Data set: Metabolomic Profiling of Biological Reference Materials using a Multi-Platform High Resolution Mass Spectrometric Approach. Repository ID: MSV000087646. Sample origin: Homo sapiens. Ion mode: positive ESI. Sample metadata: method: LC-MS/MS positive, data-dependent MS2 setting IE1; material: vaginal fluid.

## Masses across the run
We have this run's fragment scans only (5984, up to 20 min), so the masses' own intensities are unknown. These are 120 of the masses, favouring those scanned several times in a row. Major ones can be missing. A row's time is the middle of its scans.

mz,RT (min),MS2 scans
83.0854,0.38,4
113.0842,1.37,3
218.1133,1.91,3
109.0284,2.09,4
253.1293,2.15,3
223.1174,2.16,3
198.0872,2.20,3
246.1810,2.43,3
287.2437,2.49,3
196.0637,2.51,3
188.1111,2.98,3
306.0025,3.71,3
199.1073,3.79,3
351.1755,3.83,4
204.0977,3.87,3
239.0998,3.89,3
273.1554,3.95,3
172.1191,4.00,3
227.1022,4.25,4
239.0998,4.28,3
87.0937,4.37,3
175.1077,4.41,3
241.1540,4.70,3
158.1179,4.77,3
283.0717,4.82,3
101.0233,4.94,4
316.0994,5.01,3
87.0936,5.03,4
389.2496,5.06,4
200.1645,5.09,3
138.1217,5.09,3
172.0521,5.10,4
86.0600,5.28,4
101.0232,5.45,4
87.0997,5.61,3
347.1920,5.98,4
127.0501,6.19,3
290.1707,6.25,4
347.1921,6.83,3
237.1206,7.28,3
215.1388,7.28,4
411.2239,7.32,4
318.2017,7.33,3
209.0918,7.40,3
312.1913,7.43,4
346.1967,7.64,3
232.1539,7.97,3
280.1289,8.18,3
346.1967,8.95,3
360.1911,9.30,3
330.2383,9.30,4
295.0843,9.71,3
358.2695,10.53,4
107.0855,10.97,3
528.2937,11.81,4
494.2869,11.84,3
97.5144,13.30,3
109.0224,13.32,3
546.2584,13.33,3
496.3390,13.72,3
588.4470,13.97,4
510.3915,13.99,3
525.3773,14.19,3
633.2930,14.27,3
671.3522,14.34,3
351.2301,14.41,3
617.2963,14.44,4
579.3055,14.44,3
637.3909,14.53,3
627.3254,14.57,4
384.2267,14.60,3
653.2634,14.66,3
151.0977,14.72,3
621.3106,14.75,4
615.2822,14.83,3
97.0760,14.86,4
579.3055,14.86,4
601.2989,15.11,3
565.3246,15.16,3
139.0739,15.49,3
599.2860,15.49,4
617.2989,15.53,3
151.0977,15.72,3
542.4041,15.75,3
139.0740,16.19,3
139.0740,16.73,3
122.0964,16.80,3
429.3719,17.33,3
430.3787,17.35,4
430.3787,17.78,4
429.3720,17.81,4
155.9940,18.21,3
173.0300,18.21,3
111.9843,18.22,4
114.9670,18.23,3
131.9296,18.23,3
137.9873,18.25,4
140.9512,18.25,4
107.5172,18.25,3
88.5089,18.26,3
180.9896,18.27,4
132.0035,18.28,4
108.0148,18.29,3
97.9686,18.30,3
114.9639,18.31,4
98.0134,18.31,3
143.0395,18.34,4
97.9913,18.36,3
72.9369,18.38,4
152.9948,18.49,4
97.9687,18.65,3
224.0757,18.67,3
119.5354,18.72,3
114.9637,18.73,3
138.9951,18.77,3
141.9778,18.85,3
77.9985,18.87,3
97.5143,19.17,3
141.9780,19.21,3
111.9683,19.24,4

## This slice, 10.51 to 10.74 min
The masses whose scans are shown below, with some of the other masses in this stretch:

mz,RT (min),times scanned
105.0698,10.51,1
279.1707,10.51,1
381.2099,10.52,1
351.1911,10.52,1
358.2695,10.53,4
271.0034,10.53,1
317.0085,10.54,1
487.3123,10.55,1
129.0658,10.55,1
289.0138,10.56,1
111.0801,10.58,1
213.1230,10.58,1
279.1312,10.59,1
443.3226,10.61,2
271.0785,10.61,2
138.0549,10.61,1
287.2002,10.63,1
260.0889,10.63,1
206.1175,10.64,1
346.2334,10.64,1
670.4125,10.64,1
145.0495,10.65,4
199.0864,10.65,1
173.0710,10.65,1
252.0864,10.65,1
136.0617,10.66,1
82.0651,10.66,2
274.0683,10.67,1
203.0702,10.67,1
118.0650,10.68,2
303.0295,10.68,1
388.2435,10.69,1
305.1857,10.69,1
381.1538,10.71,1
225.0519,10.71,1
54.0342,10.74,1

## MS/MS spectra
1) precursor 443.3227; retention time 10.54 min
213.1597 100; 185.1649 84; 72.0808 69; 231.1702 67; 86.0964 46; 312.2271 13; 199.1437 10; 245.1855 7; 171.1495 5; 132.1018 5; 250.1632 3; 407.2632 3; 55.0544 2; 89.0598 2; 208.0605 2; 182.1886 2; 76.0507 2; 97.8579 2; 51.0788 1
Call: Likely formula C22H42N4O5 ([M+H]+, ion C22H43N4O5+).
Assigned peaks:
- 72.0808 C4H10N+
- 86.0964 C5H12N+
- 132.1018 C6H14NO2+
- 171.1495 C9H19N2O+
- 185.1649 C10H21N2O+
- 199.1437 C10H19N2O2+
- 213.1597 C11H21N2O2+
- 231.1702 C11H23N2O3+
- 245.1855 C12H25N2O3+
- 312.2271 C16H30N3O3+
Chance of each structure for C22H42N4O5 [M+H]+:
- CC(C)CC(NC(=O)C(NC(=O)C(CC(C)C)NC(=O)C(N)C(C)C)C(C)C)C(=O)O: 0.11
- none of these: 0.89

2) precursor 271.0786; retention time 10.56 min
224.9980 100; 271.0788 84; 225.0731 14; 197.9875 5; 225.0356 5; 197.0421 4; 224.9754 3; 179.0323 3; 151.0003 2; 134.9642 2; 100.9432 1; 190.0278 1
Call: Likely formula C10H16O7 ([M+Na]+, ion C10H16NaO7+).

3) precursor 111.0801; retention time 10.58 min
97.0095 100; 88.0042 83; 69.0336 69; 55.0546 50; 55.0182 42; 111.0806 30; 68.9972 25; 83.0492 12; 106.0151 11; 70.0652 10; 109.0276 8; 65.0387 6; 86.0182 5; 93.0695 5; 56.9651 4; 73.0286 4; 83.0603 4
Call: Best ion formula, uncertain: C7H11O+.

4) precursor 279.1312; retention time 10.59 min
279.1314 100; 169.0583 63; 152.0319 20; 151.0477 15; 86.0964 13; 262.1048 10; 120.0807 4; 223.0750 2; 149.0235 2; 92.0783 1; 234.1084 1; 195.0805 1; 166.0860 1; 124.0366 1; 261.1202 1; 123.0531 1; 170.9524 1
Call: Likely formula C12H20N2O4 ([M+Na]+, ion C12H20N2NaO4+).
Assigned peaks:
- 86.0964 C5H12N+
- 120.0807 C8H10N+
- 151.0477 C5H8N2NaO2+
- 152.0319 C5H7NNaO3+
- 169.0583 C5H10N2NaO3+
- 262.1048 C12H17NNaO4+ (loss of NH3)
- 279.1314 C12H20N2NaO4+ precursor
Chance of each structure for C12H20N2O4 [M+Na]+:
- N(2)-[(2E)-3-methylhex-2-enoyl]-glutamine, CCCC(C)=CC(=O)NC(CCC(N)=O)C(=O)O: 0.07
- 5-amino-2-(hept-2-enoylamino)-5-oxopentanoic acid, CCCCC=CC(=O)NC(CCC(N)=O)C(=O)O (in silico): 0.03
- none of these: 0.90

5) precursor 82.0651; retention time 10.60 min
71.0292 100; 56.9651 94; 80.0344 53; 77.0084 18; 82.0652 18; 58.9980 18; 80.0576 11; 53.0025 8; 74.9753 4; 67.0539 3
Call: Ion formula C5H8N+; adduct and structure open. This ion alone may not settle the call. Some main peaks are unassigned, so the spectrum may be mixed.

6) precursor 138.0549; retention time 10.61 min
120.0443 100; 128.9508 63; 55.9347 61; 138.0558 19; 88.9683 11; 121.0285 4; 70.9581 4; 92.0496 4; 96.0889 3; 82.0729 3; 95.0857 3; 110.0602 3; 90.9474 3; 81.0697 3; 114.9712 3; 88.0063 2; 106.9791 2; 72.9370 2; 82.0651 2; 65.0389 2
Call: Ion formula C7H8NO2+; adduct and structure open. Some main peaks are unassigned, so the spectrum may be mixed.

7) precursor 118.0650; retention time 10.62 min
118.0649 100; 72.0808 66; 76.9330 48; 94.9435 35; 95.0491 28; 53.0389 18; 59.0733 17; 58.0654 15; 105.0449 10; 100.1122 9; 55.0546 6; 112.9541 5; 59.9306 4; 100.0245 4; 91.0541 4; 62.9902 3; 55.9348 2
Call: Ion formula C8H8N+; adduct and structure open.

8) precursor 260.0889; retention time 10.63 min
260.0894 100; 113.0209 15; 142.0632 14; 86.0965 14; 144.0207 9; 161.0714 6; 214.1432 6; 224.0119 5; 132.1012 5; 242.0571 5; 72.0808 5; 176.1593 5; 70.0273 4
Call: Best ion formula, uncertain: C12H15NNaO4+.
Assigned peaks:
- 70.0273 CH5NNaO+
- 72.0808 C4H10N+
- 86.0965 C5H12N+
- 113.0209 C3H6NaO3+
- 142.0632 C8H9NNa+
- 260.0894 C12H15NNaO4+ precursor
Chance of each structure for C12H15NO4 [M+Na]+:
- phenylacetylthreonine, CC(O)C(NC(=O)Cc1ccccc1)C(=O)O: 0.15
- none of these: 0.85

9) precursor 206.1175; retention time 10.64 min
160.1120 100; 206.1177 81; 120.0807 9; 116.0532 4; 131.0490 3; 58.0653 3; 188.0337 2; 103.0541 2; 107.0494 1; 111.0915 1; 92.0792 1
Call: Ion formula C12H16NO2+; adduct and structure open.
Assigned peaks:
- 120.0807 C8H10N+ (loss of C4H6O2)
- 160.1120 C11H14N+ (loss of CH2O2)
- 206.1177 C12H16NO2+ precursor

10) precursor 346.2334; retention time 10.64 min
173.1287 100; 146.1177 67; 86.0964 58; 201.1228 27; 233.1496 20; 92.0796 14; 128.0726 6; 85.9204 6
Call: Likely formula C16H31N3O5 ([M+H]+, ion C16H32N3O5+).
Assigned peaks:
- 86.0964 C5H12N+
- 146.1177 C7H16NO2+
- 173.1287 C8H17N2O2+
- 201.1228 C9H17N2O3+
- 233.1496 C10H21N2O4+

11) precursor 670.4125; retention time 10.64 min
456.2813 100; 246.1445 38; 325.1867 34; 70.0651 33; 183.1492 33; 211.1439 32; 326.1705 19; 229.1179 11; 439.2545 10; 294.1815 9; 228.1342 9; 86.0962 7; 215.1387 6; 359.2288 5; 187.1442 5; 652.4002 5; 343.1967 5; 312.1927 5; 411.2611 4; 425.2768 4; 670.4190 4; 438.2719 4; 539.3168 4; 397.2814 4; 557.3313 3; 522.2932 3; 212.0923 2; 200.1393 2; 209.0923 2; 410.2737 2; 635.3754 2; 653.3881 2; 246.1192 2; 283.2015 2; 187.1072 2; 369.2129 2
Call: Likely formula C31H55N7O9 ([M+H]+, ion C31H56N7O9+).
Assigned peaks:
- 70.0651 C4H8N+
- 86.0962 C5H12N+
- 183.1492 C10H19N2O+
- 187.1442 C9H19N2O2+
- 211.1439 C11H19N2O2+
- 215.1387 C10H19N2O3+
- 228.1342 C10H18N3O3+
- 229.1179 C10H17N2O4+
- 246.1445 C10H20N3O4+
- 294.1815 C15H24N3O3+
- 326.1705 C15H24N3O5+
- 359.2288 C16H31N4O5+
- 411.2611 C20H35N4O5+
- 425.2768 C21H37N4O5+
- 438.2719 C21H36N5O5+
- 439.2545 C21H35N4O6+
- 456.2813 C21H38N5O6+
- 652.4002 C31H54N7O8+ (loss of H2O)
- 670.4190 C31H56N7O9+ precursor

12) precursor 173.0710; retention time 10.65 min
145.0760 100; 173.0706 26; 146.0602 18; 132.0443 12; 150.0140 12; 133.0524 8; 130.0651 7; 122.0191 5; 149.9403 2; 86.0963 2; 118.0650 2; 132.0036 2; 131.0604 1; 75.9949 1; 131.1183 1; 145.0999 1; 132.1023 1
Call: Ion formula C10H9N2O+; adduct and structure open.
Assigned peaks:
- 130.0651 C9H8N+ (loss of HNCO)
- 132.0443 C8H6NO+ (loss of C2H3N)
- 145.0760 C9H9N2+ (loss of CO)
- 146.0602 C9H8NO+ (loss of HCN)
- 173.0706 C10H9N2O+ precursor

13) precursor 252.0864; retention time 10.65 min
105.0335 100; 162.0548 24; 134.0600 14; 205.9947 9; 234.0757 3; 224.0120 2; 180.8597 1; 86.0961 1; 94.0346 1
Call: Likely formula C12H13NO5 ([M+H]+, ion C12H14NO5+).
Assigned peaks:
- 105.0335 C7H5O+
- 134.0600 C8H8NO+
- 162.0548 C9H8NO2+ (loss of C3H6O3)
Chance of each structure for C12H13NO5 [M+H]+:
- CC(OC(=O)CNC(=O)c1ccccc1)C(=O)O (in silico): 0.15
- none of these: 0.85

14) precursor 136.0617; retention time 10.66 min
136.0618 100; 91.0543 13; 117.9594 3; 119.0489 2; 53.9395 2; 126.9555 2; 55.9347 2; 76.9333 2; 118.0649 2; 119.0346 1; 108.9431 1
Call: Ion formula C5H6N5+; adduct and structure open.

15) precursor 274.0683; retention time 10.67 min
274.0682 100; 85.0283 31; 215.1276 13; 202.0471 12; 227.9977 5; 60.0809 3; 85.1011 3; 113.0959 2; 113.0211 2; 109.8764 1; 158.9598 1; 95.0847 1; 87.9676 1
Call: Comes out with scan 13, and the two masses fit one molecule, C12H13NO5, as [M+H]+ there and [M+Na]+ here. That would make the ion C12H13NNaO5+.
Assigned peaks:
- 85.0283 C4H5O2+
- 113.0211 C3H6NaO3+
- 202.0471 C9H9NNaO3+ (loss of C3H4O2)
- 274.0682 C12H13NNaO5+ precursor

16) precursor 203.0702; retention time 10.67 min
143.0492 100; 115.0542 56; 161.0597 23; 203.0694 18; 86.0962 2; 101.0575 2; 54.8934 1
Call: Ion formula C12H11O3+; adduct and structure open.
Assigned peaks:
- 115.0542 C9H7+ (loss of C3H4O3)
- 143.0492 C10H7O+ (loss of C2H4O2)
- 161.0597 C10H9O2+ (loss of C2H2O)
- 203.0694 C12H11O3+ precursor

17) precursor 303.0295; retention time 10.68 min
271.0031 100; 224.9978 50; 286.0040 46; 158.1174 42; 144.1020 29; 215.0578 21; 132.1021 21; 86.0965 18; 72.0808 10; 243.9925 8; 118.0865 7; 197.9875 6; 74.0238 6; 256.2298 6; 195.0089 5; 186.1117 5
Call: Best ion formula, uncertain: C12H13Cl2N2O3+.
Assigned peaks:
- 72.0808 C4H10N+
- 74.0238 C2H4NO2+
- 195.0089 C6H9Cl2N2O+
- 197.9875 C9H6Cl2N+
- 215.0578 C9H12ClN2O2+ (loss of C3HClO)
- 224.9978 C10H7Cl2N2+ (loss of C2H6O3)
- 243.9925 C10H8Cl2NO2+ (loss of C2H5NO)
- 271.0031 C11H9Cl2N2O2+ (loss of CH4O)
- 286.0040 C12H10Cl2NO3+ (loss of NH3)

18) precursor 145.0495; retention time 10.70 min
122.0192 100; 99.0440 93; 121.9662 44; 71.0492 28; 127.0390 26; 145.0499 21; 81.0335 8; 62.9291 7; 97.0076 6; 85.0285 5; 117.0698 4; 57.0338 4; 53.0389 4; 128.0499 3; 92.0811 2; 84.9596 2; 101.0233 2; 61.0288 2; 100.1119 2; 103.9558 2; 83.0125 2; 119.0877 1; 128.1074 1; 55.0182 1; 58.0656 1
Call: Ion formula C6H9O4+; adduct and structure open.
Assigned peaks:
- 57.0338 C3H5O+ (loss of C3H4O3)
- 71.0492 C4H7O+ (loss of C2H2O3)
- 81.0335 C5H5O+ (loss of CH2O2 + H2O)
- 85.0285 C4H5O2+ (loss of C2H4O2)
- 99.0440 C5H7O2+ (loss of CH2O2)
- 127.0390 C6H7O3+ (loss of H2O)
- 145.0499 C6H9O4+ precursor

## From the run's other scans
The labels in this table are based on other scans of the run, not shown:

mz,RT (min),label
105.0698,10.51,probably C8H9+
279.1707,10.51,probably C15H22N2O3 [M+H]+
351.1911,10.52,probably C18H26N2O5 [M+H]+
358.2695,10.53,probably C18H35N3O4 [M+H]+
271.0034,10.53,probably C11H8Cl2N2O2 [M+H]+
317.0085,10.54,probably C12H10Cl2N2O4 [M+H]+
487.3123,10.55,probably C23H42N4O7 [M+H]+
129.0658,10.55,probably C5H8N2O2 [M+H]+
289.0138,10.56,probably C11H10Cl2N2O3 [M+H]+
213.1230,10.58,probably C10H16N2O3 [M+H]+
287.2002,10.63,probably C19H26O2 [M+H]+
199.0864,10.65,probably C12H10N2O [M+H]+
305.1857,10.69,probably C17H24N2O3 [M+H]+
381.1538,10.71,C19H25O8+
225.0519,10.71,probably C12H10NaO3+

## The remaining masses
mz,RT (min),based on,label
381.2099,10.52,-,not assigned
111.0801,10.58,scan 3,tentatively C7H11O+
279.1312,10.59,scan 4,probably C12H20N2O4 [M+Na]+
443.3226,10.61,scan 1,probably C22H42N4O5 [M+H]+
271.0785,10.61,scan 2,probably C10H16O7 [M+Na]+
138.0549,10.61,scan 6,probably C7H8NO2+ (the spectrum may be mixed)
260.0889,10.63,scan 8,tentatively C12H15NNaO4+
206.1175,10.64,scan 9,C12H16NO2+
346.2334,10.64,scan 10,probably C16H31N3O5 [M+H]+
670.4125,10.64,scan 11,probably C31H55N7O9 [M+H]+
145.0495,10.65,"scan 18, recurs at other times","C6H9O4+ (perhaps background, or a peak's tail)"
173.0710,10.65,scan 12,C10H9N2O+
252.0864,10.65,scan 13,probably C12H13NO5 [M+H]+
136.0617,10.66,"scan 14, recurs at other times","probably C5H6N5+ (perhaps background, or a peak's tail)"
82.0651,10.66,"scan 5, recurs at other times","probably C5H8N+ (the spectrum may be mixed) (perhaps background, or a peak's tail)"
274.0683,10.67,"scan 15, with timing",probably [M+Na]+ of the molecule that gives 252.0864 (C12H13NO5)
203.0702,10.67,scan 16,C12H11O3+
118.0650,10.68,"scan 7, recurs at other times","probably C8H8N+ (perhaps background, or a peak's tail)"
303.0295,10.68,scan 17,tentatively C12H13Cl2N2O3+
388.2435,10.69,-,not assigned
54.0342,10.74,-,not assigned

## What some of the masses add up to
- At 10.65 min, 2 masses probably come from one molecule, C12H13NO5: 252.0864 [M+H]+ and 274.0683 [M+Na]+.